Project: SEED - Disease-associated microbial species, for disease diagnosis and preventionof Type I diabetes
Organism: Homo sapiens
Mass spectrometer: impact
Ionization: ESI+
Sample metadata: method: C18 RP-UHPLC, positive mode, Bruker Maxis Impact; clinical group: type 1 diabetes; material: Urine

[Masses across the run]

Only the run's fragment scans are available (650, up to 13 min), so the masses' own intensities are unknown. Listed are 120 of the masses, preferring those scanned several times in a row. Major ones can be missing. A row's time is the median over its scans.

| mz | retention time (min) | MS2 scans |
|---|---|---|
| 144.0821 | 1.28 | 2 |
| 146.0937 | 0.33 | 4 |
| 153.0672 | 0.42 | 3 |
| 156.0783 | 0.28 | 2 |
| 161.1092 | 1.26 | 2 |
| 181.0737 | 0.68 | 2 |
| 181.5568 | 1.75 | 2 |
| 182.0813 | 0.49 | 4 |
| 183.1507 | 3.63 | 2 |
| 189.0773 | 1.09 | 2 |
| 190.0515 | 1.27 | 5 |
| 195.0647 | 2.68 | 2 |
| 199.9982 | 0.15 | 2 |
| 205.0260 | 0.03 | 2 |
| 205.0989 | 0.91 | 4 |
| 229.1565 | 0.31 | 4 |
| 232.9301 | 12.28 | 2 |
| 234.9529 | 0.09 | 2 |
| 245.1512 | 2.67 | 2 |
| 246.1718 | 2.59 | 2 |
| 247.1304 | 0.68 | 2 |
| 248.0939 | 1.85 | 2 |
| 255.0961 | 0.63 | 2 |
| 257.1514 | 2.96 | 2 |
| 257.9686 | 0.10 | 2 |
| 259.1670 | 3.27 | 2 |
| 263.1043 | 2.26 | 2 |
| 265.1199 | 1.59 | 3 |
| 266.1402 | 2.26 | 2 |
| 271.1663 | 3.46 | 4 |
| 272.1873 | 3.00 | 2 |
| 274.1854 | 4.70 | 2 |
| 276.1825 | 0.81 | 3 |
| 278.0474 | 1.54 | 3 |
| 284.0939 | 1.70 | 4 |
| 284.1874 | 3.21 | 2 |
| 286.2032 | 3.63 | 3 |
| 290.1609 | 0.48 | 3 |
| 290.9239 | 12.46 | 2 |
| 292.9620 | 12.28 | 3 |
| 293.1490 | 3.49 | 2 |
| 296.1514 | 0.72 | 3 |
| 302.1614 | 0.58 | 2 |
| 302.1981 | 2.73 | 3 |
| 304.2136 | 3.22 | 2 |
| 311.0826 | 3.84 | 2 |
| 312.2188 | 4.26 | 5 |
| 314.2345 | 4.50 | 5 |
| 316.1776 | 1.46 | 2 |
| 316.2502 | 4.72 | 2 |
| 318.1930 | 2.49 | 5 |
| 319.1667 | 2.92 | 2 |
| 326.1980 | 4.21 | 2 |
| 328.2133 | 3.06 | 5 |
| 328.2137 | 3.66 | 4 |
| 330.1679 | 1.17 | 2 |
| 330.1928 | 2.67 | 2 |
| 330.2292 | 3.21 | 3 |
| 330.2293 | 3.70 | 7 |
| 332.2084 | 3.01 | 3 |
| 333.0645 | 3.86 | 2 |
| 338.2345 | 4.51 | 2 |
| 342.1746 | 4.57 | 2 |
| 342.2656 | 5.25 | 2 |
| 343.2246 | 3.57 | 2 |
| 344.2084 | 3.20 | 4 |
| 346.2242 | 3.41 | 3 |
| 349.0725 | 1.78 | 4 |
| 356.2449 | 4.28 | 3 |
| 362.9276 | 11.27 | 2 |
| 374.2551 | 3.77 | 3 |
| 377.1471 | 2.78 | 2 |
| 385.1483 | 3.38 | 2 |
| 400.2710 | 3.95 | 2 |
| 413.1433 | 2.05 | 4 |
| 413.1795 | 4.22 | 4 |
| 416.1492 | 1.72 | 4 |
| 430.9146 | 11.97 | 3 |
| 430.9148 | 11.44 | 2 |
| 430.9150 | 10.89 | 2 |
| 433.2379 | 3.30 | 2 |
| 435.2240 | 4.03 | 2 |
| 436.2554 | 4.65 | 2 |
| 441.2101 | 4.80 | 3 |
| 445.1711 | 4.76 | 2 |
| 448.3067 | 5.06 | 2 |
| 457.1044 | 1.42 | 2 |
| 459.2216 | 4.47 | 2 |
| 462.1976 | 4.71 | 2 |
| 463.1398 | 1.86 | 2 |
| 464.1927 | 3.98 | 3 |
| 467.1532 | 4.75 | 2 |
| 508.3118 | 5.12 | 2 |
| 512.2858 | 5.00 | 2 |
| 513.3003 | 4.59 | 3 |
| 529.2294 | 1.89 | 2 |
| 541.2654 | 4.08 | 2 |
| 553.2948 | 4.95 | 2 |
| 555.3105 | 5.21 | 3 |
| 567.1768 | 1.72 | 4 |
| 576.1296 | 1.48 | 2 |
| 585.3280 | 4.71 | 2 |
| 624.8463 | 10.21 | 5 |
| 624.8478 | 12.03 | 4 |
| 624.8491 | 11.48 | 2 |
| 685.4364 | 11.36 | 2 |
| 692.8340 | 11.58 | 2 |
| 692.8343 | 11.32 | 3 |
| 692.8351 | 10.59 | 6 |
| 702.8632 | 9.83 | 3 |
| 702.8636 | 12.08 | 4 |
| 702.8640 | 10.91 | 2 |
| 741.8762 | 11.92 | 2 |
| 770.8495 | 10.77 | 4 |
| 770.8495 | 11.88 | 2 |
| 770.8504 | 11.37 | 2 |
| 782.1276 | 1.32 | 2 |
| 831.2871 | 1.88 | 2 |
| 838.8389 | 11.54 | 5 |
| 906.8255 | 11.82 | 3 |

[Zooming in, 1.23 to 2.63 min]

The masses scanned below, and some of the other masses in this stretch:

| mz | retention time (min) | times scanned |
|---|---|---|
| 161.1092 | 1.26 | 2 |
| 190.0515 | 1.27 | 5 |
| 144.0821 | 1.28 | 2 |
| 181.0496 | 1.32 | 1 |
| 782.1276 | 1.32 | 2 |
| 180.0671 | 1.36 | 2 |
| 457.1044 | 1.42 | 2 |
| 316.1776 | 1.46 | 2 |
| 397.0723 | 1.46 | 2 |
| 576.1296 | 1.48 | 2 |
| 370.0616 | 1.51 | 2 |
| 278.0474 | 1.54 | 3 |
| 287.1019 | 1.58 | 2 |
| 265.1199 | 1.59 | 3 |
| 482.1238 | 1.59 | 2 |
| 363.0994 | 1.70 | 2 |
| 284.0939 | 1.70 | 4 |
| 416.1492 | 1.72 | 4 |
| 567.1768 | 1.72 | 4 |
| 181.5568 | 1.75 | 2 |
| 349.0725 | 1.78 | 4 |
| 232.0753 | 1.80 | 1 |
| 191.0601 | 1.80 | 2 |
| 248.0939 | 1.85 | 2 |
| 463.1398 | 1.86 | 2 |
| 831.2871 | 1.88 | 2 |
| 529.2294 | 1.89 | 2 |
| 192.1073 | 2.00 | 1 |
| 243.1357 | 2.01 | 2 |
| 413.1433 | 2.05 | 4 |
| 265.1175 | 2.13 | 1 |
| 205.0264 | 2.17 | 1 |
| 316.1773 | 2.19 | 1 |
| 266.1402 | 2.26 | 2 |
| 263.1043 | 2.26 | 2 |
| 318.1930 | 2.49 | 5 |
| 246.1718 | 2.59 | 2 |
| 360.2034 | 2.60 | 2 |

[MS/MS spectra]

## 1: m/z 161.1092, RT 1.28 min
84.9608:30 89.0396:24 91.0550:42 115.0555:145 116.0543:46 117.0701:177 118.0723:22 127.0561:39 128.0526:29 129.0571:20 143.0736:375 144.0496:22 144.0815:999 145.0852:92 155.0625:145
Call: [M+H]+ of C10H12N2, probably Tryptamine, NCCc1c[nH]c2ccccc12. Confidence 0.83. Class: Indoles and derivatives.
Fragment ions:
  144.0815: C10H10N+
  117.0701: C9H9+
  115.0555: C9H7+
  91.0550: C7H7+
Chance of each structure for C10H12N2 [M+H]+:
  83% Tryptamine, NCCc1c[nH]c2ccccc12
  17% something else

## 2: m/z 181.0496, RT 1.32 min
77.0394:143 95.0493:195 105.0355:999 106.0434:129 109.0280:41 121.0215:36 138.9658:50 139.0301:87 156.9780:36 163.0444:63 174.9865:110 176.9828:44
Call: Precursor loses C3H2O3 to 95.0493. Formula candidates: C9H9O4+ 0.92. Assuming C9H9O4+: assigned product ions: 109.0280 C6H5O2+, 105.0355 C7H5O+, 95.0493 C6H7O+, 77.0394 C6H5+. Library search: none.

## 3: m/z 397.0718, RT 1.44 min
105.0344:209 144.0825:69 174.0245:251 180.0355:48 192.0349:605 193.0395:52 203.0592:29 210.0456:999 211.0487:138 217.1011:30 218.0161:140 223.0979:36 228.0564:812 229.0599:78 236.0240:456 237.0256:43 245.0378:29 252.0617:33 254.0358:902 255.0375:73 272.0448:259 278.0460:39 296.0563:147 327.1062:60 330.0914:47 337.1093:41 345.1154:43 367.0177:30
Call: Formula candidates: C16H17N2O8S+ 0.20. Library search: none.

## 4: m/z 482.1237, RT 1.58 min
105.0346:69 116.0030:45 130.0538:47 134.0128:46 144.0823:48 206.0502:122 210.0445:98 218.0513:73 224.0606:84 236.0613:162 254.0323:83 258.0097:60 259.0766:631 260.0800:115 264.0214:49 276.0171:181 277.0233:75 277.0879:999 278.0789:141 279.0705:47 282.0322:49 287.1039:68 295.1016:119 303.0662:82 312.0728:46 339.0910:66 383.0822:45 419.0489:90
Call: Formula candidates: C21H25NO10P+ 0.38. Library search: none.

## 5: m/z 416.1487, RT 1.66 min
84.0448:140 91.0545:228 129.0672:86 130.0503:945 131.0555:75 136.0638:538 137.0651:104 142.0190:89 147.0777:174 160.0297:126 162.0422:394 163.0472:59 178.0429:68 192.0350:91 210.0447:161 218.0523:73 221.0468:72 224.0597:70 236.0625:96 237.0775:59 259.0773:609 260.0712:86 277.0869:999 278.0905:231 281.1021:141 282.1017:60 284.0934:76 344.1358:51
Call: Formula candidates: C20H22N3O7+ 0.28. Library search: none.

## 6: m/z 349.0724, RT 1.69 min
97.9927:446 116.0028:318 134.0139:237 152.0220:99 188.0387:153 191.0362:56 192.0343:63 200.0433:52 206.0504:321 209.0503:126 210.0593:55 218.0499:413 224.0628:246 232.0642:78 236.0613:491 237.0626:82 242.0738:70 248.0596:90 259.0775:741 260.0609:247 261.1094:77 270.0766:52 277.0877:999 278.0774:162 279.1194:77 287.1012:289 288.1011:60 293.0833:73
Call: Formula candidates: C12H17N2O8S+ 0.30. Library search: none.

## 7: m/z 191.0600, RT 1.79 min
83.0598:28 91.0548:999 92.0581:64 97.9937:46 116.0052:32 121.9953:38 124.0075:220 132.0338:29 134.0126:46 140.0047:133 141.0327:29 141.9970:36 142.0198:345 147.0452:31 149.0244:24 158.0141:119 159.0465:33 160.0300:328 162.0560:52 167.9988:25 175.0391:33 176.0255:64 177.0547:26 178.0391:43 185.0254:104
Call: Formula candidates: C8H12KN2O+ 0.14. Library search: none.

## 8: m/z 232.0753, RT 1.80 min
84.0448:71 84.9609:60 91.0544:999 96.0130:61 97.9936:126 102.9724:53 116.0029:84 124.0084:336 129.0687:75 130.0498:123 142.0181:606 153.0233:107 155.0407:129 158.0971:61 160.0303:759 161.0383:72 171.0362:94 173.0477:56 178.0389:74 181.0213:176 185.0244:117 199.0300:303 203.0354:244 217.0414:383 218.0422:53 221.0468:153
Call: Ion formula probably C11H15KNO2+. This ion alone may not settle the call. Confidence 0.80.
Fragment ions:
  161.0383: C8H10KO+
  158.0971: C11H12N+
  91.0544: C7H7+
  84.0448: C4H6NO+

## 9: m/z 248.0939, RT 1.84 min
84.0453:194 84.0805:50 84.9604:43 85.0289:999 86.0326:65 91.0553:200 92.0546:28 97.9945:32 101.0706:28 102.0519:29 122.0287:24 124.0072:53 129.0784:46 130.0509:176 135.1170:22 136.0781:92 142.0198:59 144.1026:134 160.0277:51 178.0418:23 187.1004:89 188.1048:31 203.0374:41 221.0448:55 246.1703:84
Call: Ion C13H14NO4+, likely [M+H]+ of C13H13NO4; structure open. Confidence 0.72.
Fragment ions:
  203.0374: C11H7O4+
  136.0781: C8H10NO+
  130.0509: C5H8NO3+
  91.0553: C7H7+
  85.0289: C4H5O2+
  84.0805: C5H10N+
  84.0453: C4H6NO+

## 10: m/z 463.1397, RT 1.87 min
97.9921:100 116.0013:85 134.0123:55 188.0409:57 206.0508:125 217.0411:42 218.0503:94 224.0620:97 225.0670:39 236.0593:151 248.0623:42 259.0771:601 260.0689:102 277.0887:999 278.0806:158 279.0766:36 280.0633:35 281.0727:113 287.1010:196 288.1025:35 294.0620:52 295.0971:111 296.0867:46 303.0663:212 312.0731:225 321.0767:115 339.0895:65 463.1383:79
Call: Formula candidates: C19H28O11P+ 0.10. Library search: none.

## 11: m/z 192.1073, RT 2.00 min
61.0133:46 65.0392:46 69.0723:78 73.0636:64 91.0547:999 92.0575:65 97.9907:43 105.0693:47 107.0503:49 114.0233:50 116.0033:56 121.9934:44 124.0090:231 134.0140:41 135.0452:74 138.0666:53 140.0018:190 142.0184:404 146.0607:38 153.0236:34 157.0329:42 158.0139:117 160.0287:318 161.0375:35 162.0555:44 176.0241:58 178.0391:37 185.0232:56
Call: Ion formula C8H18NO2S+; adduct and structure open. This scan alone may not settle the call. Some main peaks are unassigned, so the spectrum may be mixed.

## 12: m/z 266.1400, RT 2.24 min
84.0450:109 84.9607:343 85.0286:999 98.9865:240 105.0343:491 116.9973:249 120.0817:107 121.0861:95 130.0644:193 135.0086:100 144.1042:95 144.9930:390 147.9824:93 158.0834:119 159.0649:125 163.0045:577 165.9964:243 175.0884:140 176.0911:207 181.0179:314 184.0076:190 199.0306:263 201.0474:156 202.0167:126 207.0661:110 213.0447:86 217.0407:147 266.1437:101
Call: Ion formula probably C14H20NO4+. Some main peaks are unassigned, so the spectrum may be mixed.

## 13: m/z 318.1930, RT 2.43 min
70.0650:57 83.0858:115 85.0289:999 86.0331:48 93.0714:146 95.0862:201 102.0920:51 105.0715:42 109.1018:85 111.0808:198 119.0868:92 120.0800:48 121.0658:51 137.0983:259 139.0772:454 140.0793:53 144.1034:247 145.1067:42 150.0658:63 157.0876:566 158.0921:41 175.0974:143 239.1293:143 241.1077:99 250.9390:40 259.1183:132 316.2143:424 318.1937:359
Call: acylcarnitine; CAR 8:1;O2; C15H27NO6; [M+H]+.
Fragment ions:
  318.1937: C15H28NO6+ (precursor)
  259.1183: C12H19O6+
  241.1077: C12H17O5+
  239.1293: C13H19O4+
  175.0974: C8H15O4+
  157.0876: C8H13O3+
  144.1034: C7H14NO2+
  139.0772: C8H11O2+
  137.0983: C9H13O+
  121.0658: C8H9O+
  120.0800: C8H10N+
  119.0868: C9H11+
  111.0808: C7H11O+
  109.1018: C8H13+
  105.0715: C8H9+
  102.0920: C5H12NO+
  95.0862: C7H11+
  93.0714: C7H9+
  85.0289: C4H5O2+
  83.0858: C6H11+
  70.0650: C4H8N+

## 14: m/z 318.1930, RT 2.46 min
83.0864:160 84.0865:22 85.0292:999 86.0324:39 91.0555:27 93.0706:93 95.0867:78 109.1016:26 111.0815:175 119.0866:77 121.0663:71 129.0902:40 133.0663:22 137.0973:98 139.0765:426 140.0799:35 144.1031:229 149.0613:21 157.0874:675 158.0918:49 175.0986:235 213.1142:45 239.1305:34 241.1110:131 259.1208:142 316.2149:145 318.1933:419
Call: acylcarnitine; CAR 8:1;O2; C15H27NO6; [M+H]+. The places of the oxygens and of any double bond are not determined.
Fragment ions:
  318.1933: C15H28NO6+ (precursor)
  259.1208: C12H19O6+
  241.1110: C12H17O5+
  213.1142: C11H17O4+
  175.0986: C8H15O4+
  157.0874: C8H13O3+
  144.1031: C7H14NO2+
  139.0765: C8H11O2+
  137.0973: C9H13O+
  129.0902: C7H13O2+
  121.0663: C8H9O+
  119.0866: C9H11+
  111.0815: C7H11O+
  95.0867: C7H11+
  93.0706: C7H9+
  85.0292: C4H5O2+
  83.0864: C6H11+

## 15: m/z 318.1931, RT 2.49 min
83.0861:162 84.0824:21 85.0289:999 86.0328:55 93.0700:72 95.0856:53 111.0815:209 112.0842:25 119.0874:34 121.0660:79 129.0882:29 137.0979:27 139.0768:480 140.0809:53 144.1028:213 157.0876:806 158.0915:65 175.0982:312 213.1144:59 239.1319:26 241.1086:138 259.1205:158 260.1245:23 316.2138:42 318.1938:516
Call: Fragments are those of a acylcarnitine. Mass fits CAR 8:1;O2, C15H27NO6, as [M+H]+. Only the carbons, unsaturation and extra oxygens of the chain are known.
Fragment ions:
  318.1938: C15H28NO6+ (precursor)
  259.1205: C12H19O6+
  241.1086: C12H17O5+
  213.1144: C11H17O4+
  175.0982: C8H15O4+
  157.0876: C8H13O3+
  144.1028: C7H14NO2+
  139.0768: C8H11O2+
  121.0660: C8H9O+
  111.0815: C7H11O+
  95.0856: C7H11+
  93.0700: C7H9+
  85.0289: C4H5O2+
  83.0861: C6H11+

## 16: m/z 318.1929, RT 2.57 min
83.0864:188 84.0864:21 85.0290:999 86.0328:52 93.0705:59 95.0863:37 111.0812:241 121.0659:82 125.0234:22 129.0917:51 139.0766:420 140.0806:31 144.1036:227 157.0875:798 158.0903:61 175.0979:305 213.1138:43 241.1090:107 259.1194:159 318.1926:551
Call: Level 3: CAR 8:1;O2 | C15H27NO6 | [M+H]+.
Fragment ions:
  318.1926: C15H28NO6+ (precursor)
  259.1194: C12H19O6+
  241.1090: C12H17O5+
  213.1138: C11H17O4+
  175.0979: C8H15O4+
  157.0875: C8H13O3+
  144.1036: C7H14NO2+
  139.0766: C8H11O2+
  129.0917: C7H13O2+
  121.0659: C8H9O+
  111.0812: C7H11O+
  93.0705: C7H9+
  85.0290: C4H5O2+
  83.0864: C6H11+

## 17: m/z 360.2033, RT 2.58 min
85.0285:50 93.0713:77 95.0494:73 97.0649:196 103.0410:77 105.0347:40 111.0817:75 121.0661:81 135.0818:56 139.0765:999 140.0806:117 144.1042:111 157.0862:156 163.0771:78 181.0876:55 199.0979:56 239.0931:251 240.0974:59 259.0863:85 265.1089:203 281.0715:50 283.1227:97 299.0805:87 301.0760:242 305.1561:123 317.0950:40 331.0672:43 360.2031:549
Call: Ion C17H30NO7+, likely [M+H]+ of C17H29NO7; structure open. Confidence 0.86. Class: Fatty Acyls.
Fragment ions:
  360.2031: C17H30NO7+ (precursor)
  283.1227: C14H19O6+
  265.1089: C14H17O5+
  199.0979: C10H15O4+
  181.0876: C10H13O3+
  163.0771: C10H11O2+
  157.0862: C8H13O3+
  144.1042: C7H14NO2+
  139.0765: C8H11O2+
  135.0818: C9H11O+
  121.0661: C8H9O+
  111.0817: C7H11O+
  105.0347: C7H5O+
  103.0410: C4H7O3+
  97.0649: C6H9O+
  95.0494: C6H7O+
  93.0713: C7H9+
  85.0285: C4H5O2+

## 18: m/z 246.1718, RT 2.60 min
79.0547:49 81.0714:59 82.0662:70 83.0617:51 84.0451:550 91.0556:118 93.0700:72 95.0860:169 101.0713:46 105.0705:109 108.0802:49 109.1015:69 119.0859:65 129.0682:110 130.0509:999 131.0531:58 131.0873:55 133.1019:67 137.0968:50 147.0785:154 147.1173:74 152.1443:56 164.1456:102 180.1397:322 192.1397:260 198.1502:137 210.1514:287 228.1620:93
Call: Ion formula C12H24NO4+; adduct and structure open. Confidence 0.97.
Fragment ions:
  228.1620: C12H22NO3+
  210.1514: C12H20NO2+
  198.1502: C11H20NO2+
  192.1397: C12H18NO+
  180.1397: C11H18NO+
  164.1456: C11H18N+
  152.1443: C10H18N+
  147.1173: C11H15+
  137.0968: C9H13O+
  133.1019: C10H13+
  131.0873: C10H11+
  130.0509: C5H8NO3+
  119.0859: C9H11+
  109.1015: C8H13+
  108.0802: C7H10N+
  105.0705: C8H9+
  95.0860: C7H11+
  93.0700: C7H9+
  91.0556: C7H7+
  84.0451: C4H6NO+
  82.0662: C5H8N+
  81.0714: C6H9+
  79.0547: C6H7+

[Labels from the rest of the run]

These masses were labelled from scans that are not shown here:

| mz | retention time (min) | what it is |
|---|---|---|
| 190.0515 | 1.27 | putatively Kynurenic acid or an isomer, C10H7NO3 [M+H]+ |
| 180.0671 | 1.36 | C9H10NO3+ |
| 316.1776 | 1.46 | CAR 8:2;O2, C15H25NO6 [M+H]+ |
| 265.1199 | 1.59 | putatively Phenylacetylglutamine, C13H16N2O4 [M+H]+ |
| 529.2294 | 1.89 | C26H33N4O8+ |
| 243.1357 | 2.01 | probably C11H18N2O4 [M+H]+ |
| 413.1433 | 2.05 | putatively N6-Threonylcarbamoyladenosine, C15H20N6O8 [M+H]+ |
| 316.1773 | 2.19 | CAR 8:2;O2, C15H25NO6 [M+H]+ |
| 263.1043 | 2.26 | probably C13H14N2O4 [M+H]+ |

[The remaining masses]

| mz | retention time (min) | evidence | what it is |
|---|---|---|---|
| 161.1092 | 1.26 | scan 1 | likely Tryptamine, C10H12N2 [M+H]+ |
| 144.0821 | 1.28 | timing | probably [M+H-NH3]+ of the molecule that gives 161.1092 (likely Tryptamine) |
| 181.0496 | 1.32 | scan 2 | unassigned |
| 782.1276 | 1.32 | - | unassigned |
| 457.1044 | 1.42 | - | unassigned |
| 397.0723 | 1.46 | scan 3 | unassigned |
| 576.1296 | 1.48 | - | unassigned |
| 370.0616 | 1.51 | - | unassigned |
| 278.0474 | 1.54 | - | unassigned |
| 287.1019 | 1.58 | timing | probably [M+Na]+ of the molecule that gives 265.1199 (putatively Phenylacetylglutamine) |
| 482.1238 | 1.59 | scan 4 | unassigned |
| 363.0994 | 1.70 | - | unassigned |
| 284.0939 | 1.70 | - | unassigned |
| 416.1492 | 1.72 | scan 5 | unassigned |
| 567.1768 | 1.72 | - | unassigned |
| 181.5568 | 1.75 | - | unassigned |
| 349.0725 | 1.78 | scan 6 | unassigned |
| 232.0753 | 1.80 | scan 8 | tentatively C11H15KNO2+ |
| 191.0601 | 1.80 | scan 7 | unassigned |
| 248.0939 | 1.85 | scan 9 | probably C13H13NO4 [M+H]+ |
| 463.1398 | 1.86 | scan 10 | unassigned |
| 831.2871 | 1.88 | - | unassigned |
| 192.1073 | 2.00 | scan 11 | probably C8H18NO2S+ (the spectrum may be mixed) |
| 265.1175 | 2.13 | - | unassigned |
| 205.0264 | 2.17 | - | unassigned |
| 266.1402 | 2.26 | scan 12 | tentatively C14H20NO4+ (the spectrum may be mixed) |
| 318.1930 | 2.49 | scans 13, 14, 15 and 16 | CAR 8:1;O2, C15H27NO6 [M+H]+ |
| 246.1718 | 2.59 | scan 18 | C12H24NO4+ |
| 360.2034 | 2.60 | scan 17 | probably C17H29NO7 [M+H]+ |

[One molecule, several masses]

- At 1.26 min, 2 masses probably come from one molecule, likely Tryptamine (C10H12N2): 161.1092 [M+H]+ and 144.0821 [M+H-NH3]+.
- At 1.59 min, 2 masses probably come from one molecule, putatively Phenylacetylglutamine (C13H16N2O4): 265.1199 [M+H]+ and 287.1019 [M+Na]+.